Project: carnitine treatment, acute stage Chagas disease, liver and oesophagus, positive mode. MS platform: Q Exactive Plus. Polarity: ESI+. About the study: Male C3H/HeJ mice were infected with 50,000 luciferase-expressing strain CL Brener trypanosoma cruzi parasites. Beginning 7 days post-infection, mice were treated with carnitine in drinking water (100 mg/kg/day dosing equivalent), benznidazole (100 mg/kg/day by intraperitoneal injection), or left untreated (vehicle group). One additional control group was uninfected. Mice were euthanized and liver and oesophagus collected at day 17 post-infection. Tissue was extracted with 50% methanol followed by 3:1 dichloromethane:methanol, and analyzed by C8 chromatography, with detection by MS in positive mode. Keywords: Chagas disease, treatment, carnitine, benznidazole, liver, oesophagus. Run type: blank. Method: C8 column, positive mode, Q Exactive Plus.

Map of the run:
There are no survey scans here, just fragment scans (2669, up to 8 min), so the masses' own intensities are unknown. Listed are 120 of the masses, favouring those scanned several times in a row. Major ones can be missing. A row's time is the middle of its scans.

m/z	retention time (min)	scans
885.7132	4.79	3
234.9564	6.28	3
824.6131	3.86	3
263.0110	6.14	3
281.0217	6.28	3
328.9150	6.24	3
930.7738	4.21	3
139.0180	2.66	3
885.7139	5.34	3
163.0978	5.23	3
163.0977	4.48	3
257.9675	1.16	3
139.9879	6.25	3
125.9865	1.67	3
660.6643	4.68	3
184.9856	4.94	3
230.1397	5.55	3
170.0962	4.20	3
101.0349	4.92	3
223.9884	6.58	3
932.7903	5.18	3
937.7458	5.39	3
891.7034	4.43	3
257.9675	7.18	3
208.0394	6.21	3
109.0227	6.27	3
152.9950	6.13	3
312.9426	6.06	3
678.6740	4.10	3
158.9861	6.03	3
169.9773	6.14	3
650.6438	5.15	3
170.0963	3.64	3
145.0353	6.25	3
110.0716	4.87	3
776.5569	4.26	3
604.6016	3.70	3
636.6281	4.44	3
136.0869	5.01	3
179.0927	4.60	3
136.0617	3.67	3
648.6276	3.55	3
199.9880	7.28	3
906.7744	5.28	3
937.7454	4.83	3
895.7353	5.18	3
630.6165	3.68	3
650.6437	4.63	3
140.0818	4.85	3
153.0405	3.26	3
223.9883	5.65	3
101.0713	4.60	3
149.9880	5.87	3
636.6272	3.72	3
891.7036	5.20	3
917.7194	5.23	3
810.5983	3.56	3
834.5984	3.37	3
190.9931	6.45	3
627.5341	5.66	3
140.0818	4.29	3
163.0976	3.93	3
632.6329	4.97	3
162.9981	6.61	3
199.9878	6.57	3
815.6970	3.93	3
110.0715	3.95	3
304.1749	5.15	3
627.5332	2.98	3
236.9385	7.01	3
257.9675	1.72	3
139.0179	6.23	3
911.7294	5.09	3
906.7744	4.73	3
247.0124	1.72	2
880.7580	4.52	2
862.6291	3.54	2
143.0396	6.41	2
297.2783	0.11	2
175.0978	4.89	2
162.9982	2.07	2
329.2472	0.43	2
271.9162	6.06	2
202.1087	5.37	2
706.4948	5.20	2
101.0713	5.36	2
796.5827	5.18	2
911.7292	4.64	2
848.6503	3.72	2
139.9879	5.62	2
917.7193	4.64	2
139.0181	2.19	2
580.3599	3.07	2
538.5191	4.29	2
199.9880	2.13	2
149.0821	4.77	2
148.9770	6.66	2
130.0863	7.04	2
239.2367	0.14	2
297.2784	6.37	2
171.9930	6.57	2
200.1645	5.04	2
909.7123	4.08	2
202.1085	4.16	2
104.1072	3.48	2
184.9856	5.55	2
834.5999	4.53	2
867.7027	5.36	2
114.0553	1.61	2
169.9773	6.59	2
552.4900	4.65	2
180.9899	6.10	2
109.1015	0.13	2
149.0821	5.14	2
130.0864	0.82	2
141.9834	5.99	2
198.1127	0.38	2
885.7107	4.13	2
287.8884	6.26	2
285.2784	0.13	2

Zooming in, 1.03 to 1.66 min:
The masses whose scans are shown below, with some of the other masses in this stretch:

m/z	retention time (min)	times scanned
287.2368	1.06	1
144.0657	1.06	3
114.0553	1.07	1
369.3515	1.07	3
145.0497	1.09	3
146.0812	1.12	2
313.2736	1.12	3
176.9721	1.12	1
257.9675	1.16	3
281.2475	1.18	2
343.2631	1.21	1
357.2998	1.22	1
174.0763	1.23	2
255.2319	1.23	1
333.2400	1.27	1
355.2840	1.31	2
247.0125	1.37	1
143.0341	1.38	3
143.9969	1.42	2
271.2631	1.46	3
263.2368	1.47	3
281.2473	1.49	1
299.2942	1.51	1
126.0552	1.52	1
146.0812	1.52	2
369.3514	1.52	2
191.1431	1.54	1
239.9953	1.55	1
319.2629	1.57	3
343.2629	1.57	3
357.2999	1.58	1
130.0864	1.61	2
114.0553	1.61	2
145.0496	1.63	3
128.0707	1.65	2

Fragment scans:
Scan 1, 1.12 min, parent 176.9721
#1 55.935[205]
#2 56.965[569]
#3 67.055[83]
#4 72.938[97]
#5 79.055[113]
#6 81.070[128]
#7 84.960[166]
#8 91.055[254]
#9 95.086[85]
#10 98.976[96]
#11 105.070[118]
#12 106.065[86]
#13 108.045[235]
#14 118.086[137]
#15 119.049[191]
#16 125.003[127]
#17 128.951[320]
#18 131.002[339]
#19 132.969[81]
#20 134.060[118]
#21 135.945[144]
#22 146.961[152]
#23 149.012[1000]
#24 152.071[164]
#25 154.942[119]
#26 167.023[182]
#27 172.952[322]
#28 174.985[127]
Likely iron adduct ion: FeC4H6N2ONa+. A better scan would help confirm this. Estimated probability 0.90.

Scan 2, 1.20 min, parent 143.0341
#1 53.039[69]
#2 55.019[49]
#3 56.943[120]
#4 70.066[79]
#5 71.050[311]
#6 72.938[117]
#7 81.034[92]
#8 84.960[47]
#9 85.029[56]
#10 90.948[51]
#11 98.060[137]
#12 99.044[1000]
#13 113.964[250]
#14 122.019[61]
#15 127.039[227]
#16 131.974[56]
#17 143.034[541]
The ion is C6H7O4+. Estimated probability 0.98.
Fragment ions:
m/z 53.039 C4H5+ loss of C2H2O4
m/z 55.019 C3H3O+ loss of C3H4O3
m/z 71.050 C4H7O+ loss of C2O3
m/z 81.034 C5H5O+ loss of CH2O3
m/z 85.029 C4H5O2+ loss of C2H2O2
m/z 99.044 C5H7O2+ loss of CO2
m/z 143.034 C6H7O4+ precursor

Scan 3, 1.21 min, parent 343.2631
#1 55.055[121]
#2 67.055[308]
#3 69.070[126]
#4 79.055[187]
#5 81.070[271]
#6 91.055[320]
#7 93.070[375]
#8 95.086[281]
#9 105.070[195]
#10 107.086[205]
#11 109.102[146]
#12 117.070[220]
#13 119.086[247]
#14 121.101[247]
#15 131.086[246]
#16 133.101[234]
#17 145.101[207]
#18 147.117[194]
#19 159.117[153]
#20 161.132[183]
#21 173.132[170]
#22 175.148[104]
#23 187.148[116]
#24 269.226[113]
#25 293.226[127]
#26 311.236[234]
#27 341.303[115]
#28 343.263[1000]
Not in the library, but it fragments like 2-Androstenone (CC12CCC3C(CCC4CC=CCC43C)C1CCC2=O) offset by +70.0419 = +C4H6O. Formula C23H34O2, [M+H]+. Treat the relationship as a lead only.
Fragment ions:
m/z 55.055 C4H7+
m/z 67.055 C5H7+
m/z 69.070 C5H9+
m/z 79.055 C6H7+
m/z 81.070 C6H9+
m/z 91.055 C7H7+
m/z 93.070 C7H9+
m/z 95.086 C7H11+
m/z 105.070 C8H9+
m/z 107.086 C8H11+
m/z 109.102 C8H13+
m/z 117.070 C9H9+
m/z 119.086 C9H11+
m/z 121.101 C9H13+
m/z 131.086 C10H11+
m/z 133.101 C10H13+
m/z 145.101 C11H13+
m/z 147.117 C11H15+
m/z 159.117 C12H15+
m/z 161.132 C12H17+
m/z 173.132 C13H17+
m/z 175.148 C13H19+
m/z 187.148 C14H19+
m/z 343.263 C23H35O2+ precursor

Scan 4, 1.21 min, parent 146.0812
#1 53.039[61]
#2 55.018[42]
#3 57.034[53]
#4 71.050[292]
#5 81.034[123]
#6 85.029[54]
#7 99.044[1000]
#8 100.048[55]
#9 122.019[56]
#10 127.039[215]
The ion is C6H12NO3+. Estimated probability 0.94.
Fragment ions:
m/z 53.039 C4H5+ loss of C2H7NO3
m/z 55.018 C3H3O+ loss of C3H9NO2
m/z 57.034 C3H5O+ loss of C3H7NO2
m/z 71.050 C4H7O+ loss of C2H5NO2
m/z 81.034 C5H5O+
m/z 85.029 C4H5O2+ loss of C2H7NO
m/z 99.044 C5H7O2+ loss of CH5NO

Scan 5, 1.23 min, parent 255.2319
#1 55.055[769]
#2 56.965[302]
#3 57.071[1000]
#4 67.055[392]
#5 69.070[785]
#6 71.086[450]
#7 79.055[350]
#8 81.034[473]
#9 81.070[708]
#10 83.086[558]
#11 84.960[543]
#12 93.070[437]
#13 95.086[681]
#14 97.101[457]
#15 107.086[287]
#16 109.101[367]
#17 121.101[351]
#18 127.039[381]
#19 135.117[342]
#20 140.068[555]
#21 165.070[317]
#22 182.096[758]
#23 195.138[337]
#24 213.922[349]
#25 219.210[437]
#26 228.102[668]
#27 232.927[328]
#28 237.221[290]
The ion is C16H31O2+. Estimated probability 1.00. Class: Fatty Acyls.
Fragment ions:
m/z 55.055 C4H7+
m/z 57.071 C4H9+
m/z 67.055 C5H7+
m/z 69.070 C5H9+
m/z 71.086 C5H11+
m/z 79.055 C6H7+
m/z 81.034 C5H5O+
m/z 81.070 C6H9+
m/z 83.086 C6H11+
m/z 93.070 C7H9+
m/z 95.086 C7H11+
m/z 97.101 C7H13+
m/z 107.086 C8H11+
m/z 109.101 C8H13+
m/z 121.101 C9H13+
m/z 135.117 C10H15+
m/z 237.221 C16H29O+ loss of H2O

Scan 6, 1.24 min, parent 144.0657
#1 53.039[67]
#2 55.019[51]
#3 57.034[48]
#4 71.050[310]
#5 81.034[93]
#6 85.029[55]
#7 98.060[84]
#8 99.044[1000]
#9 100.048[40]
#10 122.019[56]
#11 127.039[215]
The ion is C6H10NO3+. Estimated probability 1.00.
Candidates for C6H6O3 [M+NH4]+, with the chance of each:
0.08 3-hydroxy-5-methylfuran-2-carbaldehyde, Cc1cc(O)c(C=O)o1
0.07 2-methyl-5-methylenefuran-3,4-dione, C=C1OC(C)C(=O)C1=O
0.85 other
Fragment ions:
m/z 53.039 C4H5+ loss of C2H5NO3
m/z 55.019 C3H3O+ loss of C3H7NO2
m/z 57.034 C3H5O+ loss of C3H5NO2
m/z 71.050 C4H7O+ loss of C2H3NO2
m/z 81.034 C5H5O+ loss of CH5NO2
m/z 85.029 C4H5O2+ loss of C2H5NO
m/z 99.044 C5H7O2+ loss of CH3NO
m/z 127.039 C6H7O3+ loss of NH3

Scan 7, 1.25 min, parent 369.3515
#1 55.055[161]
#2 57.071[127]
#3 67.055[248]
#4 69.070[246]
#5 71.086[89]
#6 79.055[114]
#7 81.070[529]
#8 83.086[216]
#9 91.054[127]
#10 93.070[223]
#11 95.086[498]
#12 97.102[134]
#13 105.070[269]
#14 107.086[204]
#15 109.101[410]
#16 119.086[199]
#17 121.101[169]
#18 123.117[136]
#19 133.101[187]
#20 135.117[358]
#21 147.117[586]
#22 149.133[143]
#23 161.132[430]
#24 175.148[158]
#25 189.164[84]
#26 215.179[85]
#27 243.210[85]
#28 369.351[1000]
The ion is C27H45+. Estimated probability 1.00.
Fragment ions:
m/z 55.055 C4H7+
m/z 57.071 C4H9+
m/z 67.055 C5H7+
m/z 69.070 C5H9+
m/z 71.086 C5H11+
m/z 79.055 C6H7+
m/z 81.070 C6H9+
m/z 83.086 C6H11+
m/z 91.054 C7H7+
m/z 93.070 C7H9+
m/z 95.086 C7H11+
m/z 97.102 C7H13+
m/z 105.070 C8H9+
m/z 107.086 C8H11+
m/z 109.101 C8H13+
m/z 119.086 C9H11+
m/z 121.101 C9H13+
m/z 123.117 C9H15+
m/z 133.101 C10H13+
m/z 135.117 C10H15+
m/z 147.117 C11H15+
m/z 149.133 C11H17+
m/z 161.132 C12H17+
m/z 175.148 C13H19+
m/z 189.164 C14H21+
m/z 215.179 C16H23+
m/z 369.351 C27H45+ precursor

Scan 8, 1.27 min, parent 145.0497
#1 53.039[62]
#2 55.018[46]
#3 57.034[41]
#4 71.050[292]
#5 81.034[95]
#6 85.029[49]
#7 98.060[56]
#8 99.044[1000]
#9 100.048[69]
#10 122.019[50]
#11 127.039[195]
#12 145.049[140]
The ion is C6H9O4+. Estimated probability 1.00.
Fragment ions:
m/z 53.039 C4H5+ loss of C2H4O4
m/z 55.018 C3H3O+ loss of C3H6O3
m/z 57.034 C3H5O+ loss of C3H4O3
m/z 71.050 C4H7O+ loss of C2H2O3
m/z 81.034 C5H5O+ loss of CH2O2 + H2O
m/z 85.029 C4H5O2+ loss of C2H4O2
m/z 99.044 C5H7O2+ loss of CH2O2
m/z 127.039 C6H7O3+ loss of H2O
m/z 145.049 C6H9O4+ precursor

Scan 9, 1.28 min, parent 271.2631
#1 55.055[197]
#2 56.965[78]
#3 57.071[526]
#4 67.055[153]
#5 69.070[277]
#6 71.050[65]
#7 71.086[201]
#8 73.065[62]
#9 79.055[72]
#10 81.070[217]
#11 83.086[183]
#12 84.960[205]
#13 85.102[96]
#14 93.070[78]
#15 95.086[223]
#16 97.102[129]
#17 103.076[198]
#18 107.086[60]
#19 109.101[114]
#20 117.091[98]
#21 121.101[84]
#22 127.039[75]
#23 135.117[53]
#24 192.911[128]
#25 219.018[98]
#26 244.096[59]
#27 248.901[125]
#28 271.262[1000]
C17H35O2+; most likely C17H34O2 as [M+H]+. No structure assigned. Estimated probability 0.97.
Fragment ions:
m/z 55.055 C4H7+
m/z 57.071 C4H9+
m/z 67.055 C5H7+
m/z 69.070 C5H9+
m/z 71.050 C4H7O+
m/z 71.086 C5H11+
m/z 73.065 C4H9O+
m/z 79.055 C6H7+
m/z 81.070 C6H9+
m/z 83.086 C6H11+
m/z 85.102 C6H13+
m/z 93.070 C7H9+
m/z 95.086 C7H11+
m/z 97.102 C7H13+
m/z 103.076 C5H11O2+
m/z 107.086 C8H11+
m/z 109.101 C8H13+
m/z 117.091 C6H13O2+
m/z 121.101 C9H13+
m/z 135.117 C10H15+
m/z 271.262 C17H35O2+ precursor

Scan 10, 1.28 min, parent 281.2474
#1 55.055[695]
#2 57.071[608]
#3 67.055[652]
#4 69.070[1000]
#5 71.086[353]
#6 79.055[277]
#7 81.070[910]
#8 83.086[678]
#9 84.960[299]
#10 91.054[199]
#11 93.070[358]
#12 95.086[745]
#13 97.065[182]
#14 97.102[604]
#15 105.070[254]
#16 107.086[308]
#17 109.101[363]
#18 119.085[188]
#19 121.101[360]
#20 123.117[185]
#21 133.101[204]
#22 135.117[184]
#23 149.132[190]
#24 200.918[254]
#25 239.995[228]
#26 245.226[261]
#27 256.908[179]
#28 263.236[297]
The ion is C18H33O2+. Estimated probability 1.00. Class: Fatty Acyls.
Fragment ions:
m/z 55.055 C4H7+
m/z 57.071 C4H9+
m/z 67.055 C5H7+
m/z 69.070 C5H9+
m/z 71.086 C5H11+
m/z 79.055 C6H7+
m/z 81.070 C6H9+
m/z 83.086 C6H11+
m/z 91.054 C7H7+
m/z 93.070 C7H9+
m/z 95.086 C7H11+
m/z 97.065 C6H9O+
m/z 97.102 C7H13+
m/z 105.070 C8H9+
m/z 107.086 C8H11+
m/z 109.101 C8H13+
m/z 119.085 C9H11+
m/z 121.101 C9H13+
m/z 123.117 C9H15+
m/z 133.101 C10H13+
m/z 135.117 C10H15+
m/z 149.132 C11H17+
m/z 245.226 C18H29+ loss of 2 H2O
m/z 263.236 C18H31O+ loss of H2O

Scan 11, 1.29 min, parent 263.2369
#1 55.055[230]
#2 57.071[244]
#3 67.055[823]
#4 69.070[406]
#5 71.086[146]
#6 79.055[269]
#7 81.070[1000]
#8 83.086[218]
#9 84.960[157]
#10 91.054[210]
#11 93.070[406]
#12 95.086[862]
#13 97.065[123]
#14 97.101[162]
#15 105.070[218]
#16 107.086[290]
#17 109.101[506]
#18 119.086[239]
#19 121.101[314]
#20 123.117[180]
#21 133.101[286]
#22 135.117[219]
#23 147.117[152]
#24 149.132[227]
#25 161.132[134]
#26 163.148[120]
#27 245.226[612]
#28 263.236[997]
The ion is C18H31O+. Estimated probability 1.00. Class: Fatty Acyls.
Fragment ions:
m/z 55.055 C4H7+
m/z 57.071 C4H9+
m/z 67.055 C5H7+
m/z 69.070 C5H9+
m/z 71.086 C5H11+
m/z 79.055 C6H7+
m/z 81.070 C6H9+
m/z 83.086 C6H11+
m/z 91.054 C7H7+
m/z 93.070 C7H9+
m/z 95.086 C7H11+
m/z 97.065 C6H9O+
m/z 97.101 C7H13+
m/z 105.070 C8H9+
m/z 107.086 C8H11+
m/z 109.101 C8H13+
m/z 119.086 C9H11+
m/z 121.101 C9H13+
m/z 123.117 C9H15+
m/z 133.101 C10H13+
m/z 135.117 C10H15+
m/z 147.117 C11H15+
m/z 149.132 C11H17+
m/z 161.132 C12H17+
m/z 163.148 C12H19+
m/z 245.226 C18H29+ loss of H2O
m/z 263.236 C18H31O+ precursor

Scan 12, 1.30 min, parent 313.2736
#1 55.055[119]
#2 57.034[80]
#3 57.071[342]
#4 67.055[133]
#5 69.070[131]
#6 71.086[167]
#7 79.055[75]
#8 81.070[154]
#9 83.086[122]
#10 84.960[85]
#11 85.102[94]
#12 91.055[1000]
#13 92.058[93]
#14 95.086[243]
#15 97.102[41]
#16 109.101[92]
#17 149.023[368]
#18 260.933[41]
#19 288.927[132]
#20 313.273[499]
The ion is C19H37O3+. Estimated probability 1.00.
Fragment ions:
m/z 55.055 C4H7+
m/z 57.034 C3H5O+
m/z 57.071 C4H9+
m/z 67.055 C5H7+
m/z 69.070 C5H9+
m/z 71.086 C5H11+
m/z 79.055 C6H7+
m/z 81.070 C6H9+
m/z 83.086 C6H11+
m/z 85.102 C6H13+
m/z 91.055 C7H7+
m/z 95.086 C7H11+
m/z 97.102 C7H13+
m/z 109.101 C8H13+
m/z 313.273 C19H37O3+ precursor

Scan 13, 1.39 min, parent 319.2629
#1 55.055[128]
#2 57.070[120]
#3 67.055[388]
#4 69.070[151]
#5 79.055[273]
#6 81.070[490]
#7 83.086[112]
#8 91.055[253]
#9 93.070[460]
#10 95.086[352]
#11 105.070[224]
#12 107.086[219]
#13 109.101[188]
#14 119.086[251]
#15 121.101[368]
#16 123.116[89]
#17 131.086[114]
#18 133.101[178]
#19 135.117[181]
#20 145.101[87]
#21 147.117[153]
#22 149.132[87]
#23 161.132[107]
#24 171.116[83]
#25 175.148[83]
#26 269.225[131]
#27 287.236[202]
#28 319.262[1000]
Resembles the [M+H-H2O]+ spectrum of FA 20:3;O (m/z 305.2475); the precursor differs by +CH2. Ion formula C21H35O2+. Most simply one more CH2 (methylated form or homolog), position undetermined. The link is tentative.
Fragment ions:
m/z 55.055 C4H7+
m/z 57.070 C4H9+
m/z 67.055 C5H7+
m/z 69.070 C5H9+
m/z 79.055 C6H7+
m/z 81.070 C6H9+
m/z 83.086 C6H11+
m/z 91.055 C7H7+
m/z 93.070 C7H9+
m/z 95.086 C7H11+
m/z 105.070 C8H9+
m/z 107.086 C8H11+
m/z 109.101 C8H13+
m/z 119.086 C9H11+
m/z 121.101 C9H13+
m/z 123.116 C9H15+
m/z 131.086 C10H11+
m/z 133.101 C10H13+
m/z 135.117 C10H15+
m/z 145.101 C11H13+
m/z 147.117 C11H15+
m/z 149.132 C11H17+
m/z 161.132 C12H17+
m/z 175.148 C13H19+
m/z 319.262 C21H35O2+ precursor

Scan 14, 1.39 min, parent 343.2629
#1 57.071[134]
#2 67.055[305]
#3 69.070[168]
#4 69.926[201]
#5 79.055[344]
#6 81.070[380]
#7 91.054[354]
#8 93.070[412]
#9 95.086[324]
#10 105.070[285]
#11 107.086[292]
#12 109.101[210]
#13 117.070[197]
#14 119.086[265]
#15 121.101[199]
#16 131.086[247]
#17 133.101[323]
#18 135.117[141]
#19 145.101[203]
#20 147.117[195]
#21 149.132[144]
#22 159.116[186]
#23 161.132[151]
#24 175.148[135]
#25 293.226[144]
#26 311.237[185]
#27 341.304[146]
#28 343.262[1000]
The ion is C23H35O2+. Estimated probability 1.00. Class: Fatty Acyls.
Fragment ions:
m/z 57.071 C4H9+
m/z 67.055 C5H7+
m/z 69.070 C5H9+
m/z 79.055 C6H7+
m/z 81.070 C6H9+
m/z 91.054 C7H7+
m/z 93.070 C7H9+
m/z 95.086 C7H11+
m/z 105.070 C8H9+
m/z 107.086 C8H11+
m/z 109.101 C8H13+
m/z 117.070 C9H9+
m/z 119.086 C9H11+
m/z 121.101 C9H13+
m/z 131.086 C10H11+
m/z 133.101 C10H13+
m/z 135.117 C10H15+
m/z 145.101 C11H13+
m/z 147.117 C11H15+
m/z 149.132 C11H17+
m/z 159.116 C12H15+
m/z 161.132 C12H17+
m/z 175.148 C13H19+
m/z 293.226 C22H29+
m/z 311.237 C22H31O+ loss of CH4O
m/z 343.262 C23H35O2+ precursor

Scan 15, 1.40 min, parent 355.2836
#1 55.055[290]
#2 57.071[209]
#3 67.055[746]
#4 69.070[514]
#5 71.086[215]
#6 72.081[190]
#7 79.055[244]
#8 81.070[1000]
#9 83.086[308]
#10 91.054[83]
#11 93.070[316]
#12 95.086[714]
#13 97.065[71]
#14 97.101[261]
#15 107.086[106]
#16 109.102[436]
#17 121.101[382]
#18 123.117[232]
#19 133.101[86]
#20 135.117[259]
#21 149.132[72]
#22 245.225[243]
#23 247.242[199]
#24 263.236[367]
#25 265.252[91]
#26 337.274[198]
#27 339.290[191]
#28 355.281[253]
C21H39O4+; most likely C21H38O4 as [M+H]+. No structure assigned. Estimated probability 0.93. Class: Fatty Acyls.
Fragment ions:
m/z 55.055 C4H7+
m/z 57.071 C4H9+
m/z 67.055 C5H7+
m/z 69.070 C5H9+
m/z 71.086 C5H11+
m/z 79.055 C6H7+
m/z 81.070 C6H9+
m/z 83.086 C6H11+
m/z 91.054 C7H7+
m/z 93.070 C7H9+
m/z 95.086 C7H11+
m/z 97.065 C6H9O+
m/z 97.101 C7H13+
m/z 107.086 C8H11+
m/z 109.102 C8H13+
m/z 121.101 C9H13+
m/z 123.117 C9H15+
m/z 133.101 C10H13+
m/z 135.117 C10H15+
m/z 149.132 C11H17+
m/z 247.242 C18H31+
m/z 263.236 C18H31O+ loss of C3H8O3
m/z 265.252 C18H33O+ loss of C3H6O3
m/z 337.274 C21H37O3+ loss of H2O

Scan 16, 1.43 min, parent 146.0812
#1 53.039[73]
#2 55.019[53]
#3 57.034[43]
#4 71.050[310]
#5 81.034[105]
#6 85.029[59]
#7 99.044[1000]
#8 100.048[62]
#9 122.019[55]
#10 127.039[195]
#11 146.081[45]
Best ion formula, uncertain: C6H12NO3+. Estimated probability 0.76.
Fragment ions:
m/z 53.039 C4H5+ loss of C2H7NO3
m/z 55.019 C3H3O+ loss of C3H9NO2
m/z 57.034 C3H5O+ loss of C3H7NO2
m/z 71.050 C4H7O+ loss of C2H5NO2
m/z 81.034 C5H5O+
m/z 85.029 C4H5O2+ loss of C2H7NO
m/z 99.044 C5H7O2+ loss of CH5NO
m/z 146.081 C6H12NO3+ precursor

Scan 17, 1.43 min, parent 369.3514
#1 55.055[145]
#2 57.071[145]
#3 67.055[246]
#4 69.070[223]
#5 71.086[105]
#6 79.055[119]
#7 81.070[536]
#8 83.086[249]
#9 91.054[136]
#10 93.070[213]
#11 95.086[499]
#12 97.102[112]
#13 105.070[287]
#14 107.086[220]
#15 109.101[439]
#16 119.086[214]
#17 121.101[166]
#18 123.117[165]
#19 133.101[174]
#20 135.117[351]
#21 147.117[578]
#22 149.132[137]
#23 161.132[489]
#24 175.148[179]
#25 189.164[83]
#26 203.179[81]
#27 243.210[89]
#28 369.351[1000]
The ion is C27H45+. Estimated probability 1.00. Class: Steroids and steroid derivatives.
Fragment ions:
m/z 55.055 C4H7+
m/z 57.071 C4H9+
m/z 67.055 C5H7+
m/z 69.070 C5H9+
m/z 71.086 C5H11+
m/z 79.055 C6H7+
m/z 81.070 C6H9+
m/z 83.086 C6H11+
m/z 91.054 C7H7+
m/z 93.070 C7H9+
m/z 95.086 C7H11+
m/z 97.102 C7H13+
m/z 105.070 C8H9+
m/z 107.086 C8H11+
m/z 109.101 C8H13+
m/z 119.086 C9H11+
m/z 121.101 C9H13+
m/z 123.117 C9H15+
m/z 133.101 C10H13+
m/z 135.117 C10H15+
m/z 147.117 C11H15+
m/z 149.132 C11H17+
m/z 161.132 C12H17+
m/z 175.148 C13H19+
m/z 189.164 C14H21+
m/z 203.179 C15H23+
m/z 369.351 C27H45+ precursor

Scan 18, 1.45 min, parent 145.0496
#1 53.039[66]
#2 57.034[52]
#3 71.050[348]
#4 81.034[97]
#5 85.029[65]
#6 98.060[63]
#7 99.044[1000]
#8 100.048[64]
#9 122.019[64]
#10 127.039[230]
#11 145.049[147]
The ion is C6H9O4+. Estimated probability 1.00.
Fragment ions:
m/z 53.039 C4H5+ loss of C2H4O4
m/z 57.034 C3H5O+ loss of C3H4O3
m/z 71.050 C4H7O+ loss of C2H2O3
m/z 81.034 C5H5O+ loss of CH2O2 + H2O
m/z 85.029 C4H5O2+ loss of C2H4O2
m/z 99.044 C5H7O2+ loss of CH2O2
m/z 127.039 C6H7O3+ loss of H2O
m/z 145.049 C6H9O4+ precursor

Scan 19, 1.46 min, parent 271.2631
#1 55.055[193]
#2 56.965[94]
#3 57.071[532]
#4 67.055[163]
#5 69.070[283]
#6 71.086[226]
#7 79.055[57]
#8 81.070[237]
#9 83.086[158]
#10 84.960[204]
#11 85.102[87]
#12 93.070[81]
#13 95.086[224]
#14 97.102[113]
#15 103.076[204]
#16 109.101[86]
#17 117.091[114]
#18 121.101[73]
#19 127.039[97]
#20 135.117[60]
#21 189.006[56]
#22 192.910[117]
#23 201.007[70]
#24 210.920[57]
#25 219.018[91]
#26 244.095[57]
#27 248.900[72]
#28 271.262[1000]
C17H35O2+; most likely C17H34O2 as [M+H]+. No structure assigned. Estimated probability 1.00.
Candidates for C17H34O2 [M+H]+, with the chance of each:
0.15 Methyl hexadecanoate, CCCCCCCCCCCCCCCC(=O)OC
0.85 other
Fragment ions:
m/z 55.055 C4H7+
m/z 57.071 C4H9+
m/z 67.055 C5H7+
m/z 69.070 C5H9+
m/z 71.086 C5H11+
m/z 79.055 C6H7+
m/z 81.070 C6H9+
m/z 83.086 C6H11+
m/z 85.102 C6H13+
m/z 93.070 C7H9+
m/z 95.086 C7H11+
m/z 97.102 C7H13+
m/z 103.076 C5H11O2+
m/z 109.101 C8H13+
m/z 117.091 C6H13O2+
m/z 121.101 C9H13+
m/z 135.117 C10H15+
m/z 271.262 C17H35O2+ precursor

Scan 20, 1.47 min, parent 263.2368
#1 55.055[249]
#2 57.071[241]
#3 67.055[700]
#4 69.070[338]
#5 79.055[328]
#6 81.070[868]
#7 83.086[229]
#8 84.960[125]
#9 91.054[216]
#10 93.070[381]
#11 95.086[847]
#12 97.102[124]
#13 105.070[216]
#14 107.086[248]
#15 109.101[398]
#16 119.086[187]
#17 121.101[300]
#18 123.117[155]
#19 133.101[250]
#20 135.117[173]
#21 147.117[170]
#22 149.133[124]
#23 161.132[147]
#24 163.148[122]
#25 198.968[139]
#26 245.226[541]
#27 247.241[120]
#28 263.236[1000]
The ion is C18H31O+. Estimated probability 1.00. Class: Fatty Acyls.
Fragment ions:
m/z 55.055 C4H7+
m/z 57.071 C4H9+
m/z 67.055 C5H7+
m/z 69.070 C5H9+
m/z 79.055 C6H7+
m/z 81.070 C6H9+
m/z 83.086 C6H11+
m/z 91.054 C7H7+
m/z 93.070 C7H9+
m/z 95.086 C7H11+
m/z 97.102 C7H13+
m/z 105.070 C8H9+
m/z 107.086 C8H11+
m/z 109.101 C8H13+
m/z 119.086 C9H11+
m/z 121.101 C9H13+
m/z 123.117 C9H15+
m/z 133.101 C10H13+
m/z 135.117 C10H15+
m/z 147.117 C11H15+
m/z 149.133 C11H17+
m/z 161.132 C12H17+
m/z 163.148 C12H19+
m/z 245.226 C18H29+ loss of H2O
m/z 263.236 C18H31O+ precursor

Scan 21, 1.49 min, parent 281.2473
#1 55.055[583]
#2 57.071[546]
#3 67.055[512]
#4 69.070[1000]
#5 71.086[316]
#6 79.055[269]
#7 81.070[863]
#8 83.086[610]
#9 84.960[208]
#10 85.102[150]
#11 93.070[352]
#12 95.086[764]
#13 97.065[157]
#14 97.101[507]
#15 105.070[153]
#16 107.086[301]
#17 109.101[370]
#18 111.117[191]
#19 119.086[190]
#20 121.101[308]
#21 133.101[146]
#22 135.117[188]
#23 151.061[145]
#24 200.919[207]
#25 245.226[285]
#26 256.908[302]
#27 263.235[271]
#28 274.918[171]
The ion is C18H33O2+. Estimated probability 1.00. Class: Fatty Acyls.
Fragment ions:
m/z 55.055 C4H7+
m/z 57.071 C4H9+
m/z 67.055 C5H7+
m/z 69.070 C5H9+
m/z 71.086 C5H11+
m/z 79.055 C6H7+
m/z 81.070 C6H9+
m/z 83.086 C6H11+
m/z 85.102 C6H13+
m/z 93.070 C7H9+
m/z 95.086 C7H11+
m/z 97.065 C6H9O+
m/z 97.101 C7H13+
m/z 105.070 C8H9+
m/z 107.086 C8H11+
m/z 109.101 C8H13+
m/z 111.117 C8H15+
m/z 119.086 C9H11+
m/z 121.101 C9H13+
m/z 133.101 C10H13+
m/z 135.117 C10H15+
m/z 245.226 C18H29+ loss of 2 H2O

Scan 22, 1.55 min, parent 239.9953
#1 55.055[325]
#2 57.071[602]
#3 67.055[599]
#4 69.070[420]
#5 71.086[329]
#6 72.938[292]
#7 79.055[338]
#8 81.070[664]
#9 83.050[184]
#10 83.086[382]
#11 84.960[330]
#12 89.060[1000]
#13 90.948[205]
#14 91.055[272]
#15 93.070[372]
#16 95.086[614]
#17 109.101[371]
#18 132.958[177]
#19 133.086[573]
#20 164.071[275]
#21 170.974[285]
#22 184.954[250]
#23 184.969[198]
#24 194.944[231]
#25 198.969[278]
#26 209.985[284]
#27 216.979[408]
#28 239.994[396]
Reads as inorganic or metal-containing ion. Estimated probability 0.80.

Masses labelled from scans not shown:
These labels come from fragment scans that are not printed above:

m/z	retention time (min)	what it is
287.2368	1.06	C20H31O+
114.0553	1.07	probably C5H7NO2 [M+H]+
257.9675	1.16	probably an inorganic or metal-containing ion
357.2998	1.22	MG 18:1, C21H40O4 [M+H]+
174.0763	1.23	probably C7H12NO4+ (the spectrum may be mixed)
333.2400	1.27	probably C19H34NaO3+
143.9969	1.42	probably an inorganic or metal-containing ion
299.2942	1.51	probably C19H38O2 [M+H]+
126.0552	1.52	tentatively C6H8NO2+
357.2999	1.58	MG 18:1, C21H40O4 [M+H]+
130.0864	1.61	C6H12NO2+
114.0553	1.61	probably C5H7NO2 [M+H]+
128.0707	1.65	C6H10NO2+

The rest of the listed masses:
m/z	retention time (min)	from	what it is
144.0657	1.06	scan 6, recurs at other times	C6H10NO3+ (perhaps background, or a peak's tail)
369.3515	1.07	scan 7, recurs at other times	C27H45+ (perhaps background, or a peak's tail)
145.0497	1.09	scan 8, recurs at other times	C6H9O4+ (perhaps background, or a peak's tail)
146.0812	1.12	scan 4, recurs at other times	C6H12NO3+ (perhaps background, or a peak's tail)
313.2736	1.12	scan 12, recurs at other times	C19H37O3+ (perhaps background, or a peak's tail)
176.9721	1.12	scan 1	probably an iron adduct ion
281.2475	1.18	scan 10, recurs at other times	C18H33O2+ (perhaps background, or a peak's tail)
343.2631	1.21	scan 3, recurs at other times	probably C23H34O2 [M+H]+ (perhaps background, or a peak's tail)
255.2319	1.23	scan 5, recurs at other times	C16H31O2+ (perhaps background, or a peak's tail)
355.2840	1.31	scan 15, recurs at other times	probably C21H38O4 [M+H]+ (perhaps background, or a peak's tail)
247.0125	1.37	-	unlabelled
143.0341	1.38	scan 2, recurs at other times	C6H7O4+ (perhaps background, or a peak's tail)
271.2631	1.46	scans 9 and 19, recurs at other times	probably C17H34O2 [M+H]+ (perhaps background, or a peak's tail)
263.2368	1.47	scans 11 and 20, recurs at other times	C18H31O+ (perhaps background, or a peak's tail)
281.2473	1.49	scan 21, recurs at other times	C18H33O2+ (perhaps background, or a peak's tail)
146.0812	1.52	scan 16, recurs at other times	tentatively C6H12NO3+ (perhaps background, or a peak's tail)
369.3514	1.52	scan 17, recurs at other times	C27H45+ (perhaps background, or a peak's tail)
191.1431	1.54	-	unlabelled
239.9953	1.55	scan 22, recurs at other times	probably an inorganic or metal-containing ion (perhaps background, or a peak's tail)
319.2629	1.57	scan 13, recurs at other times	C21H35O2+ (perhaps background, or a peak's tail)
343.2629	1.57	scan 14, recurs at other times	C23H35O2+ (perhaps background, or a peak's tail)
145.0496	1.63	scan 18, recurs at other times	C6H9O4+ (perhaps background, or a peak's tail)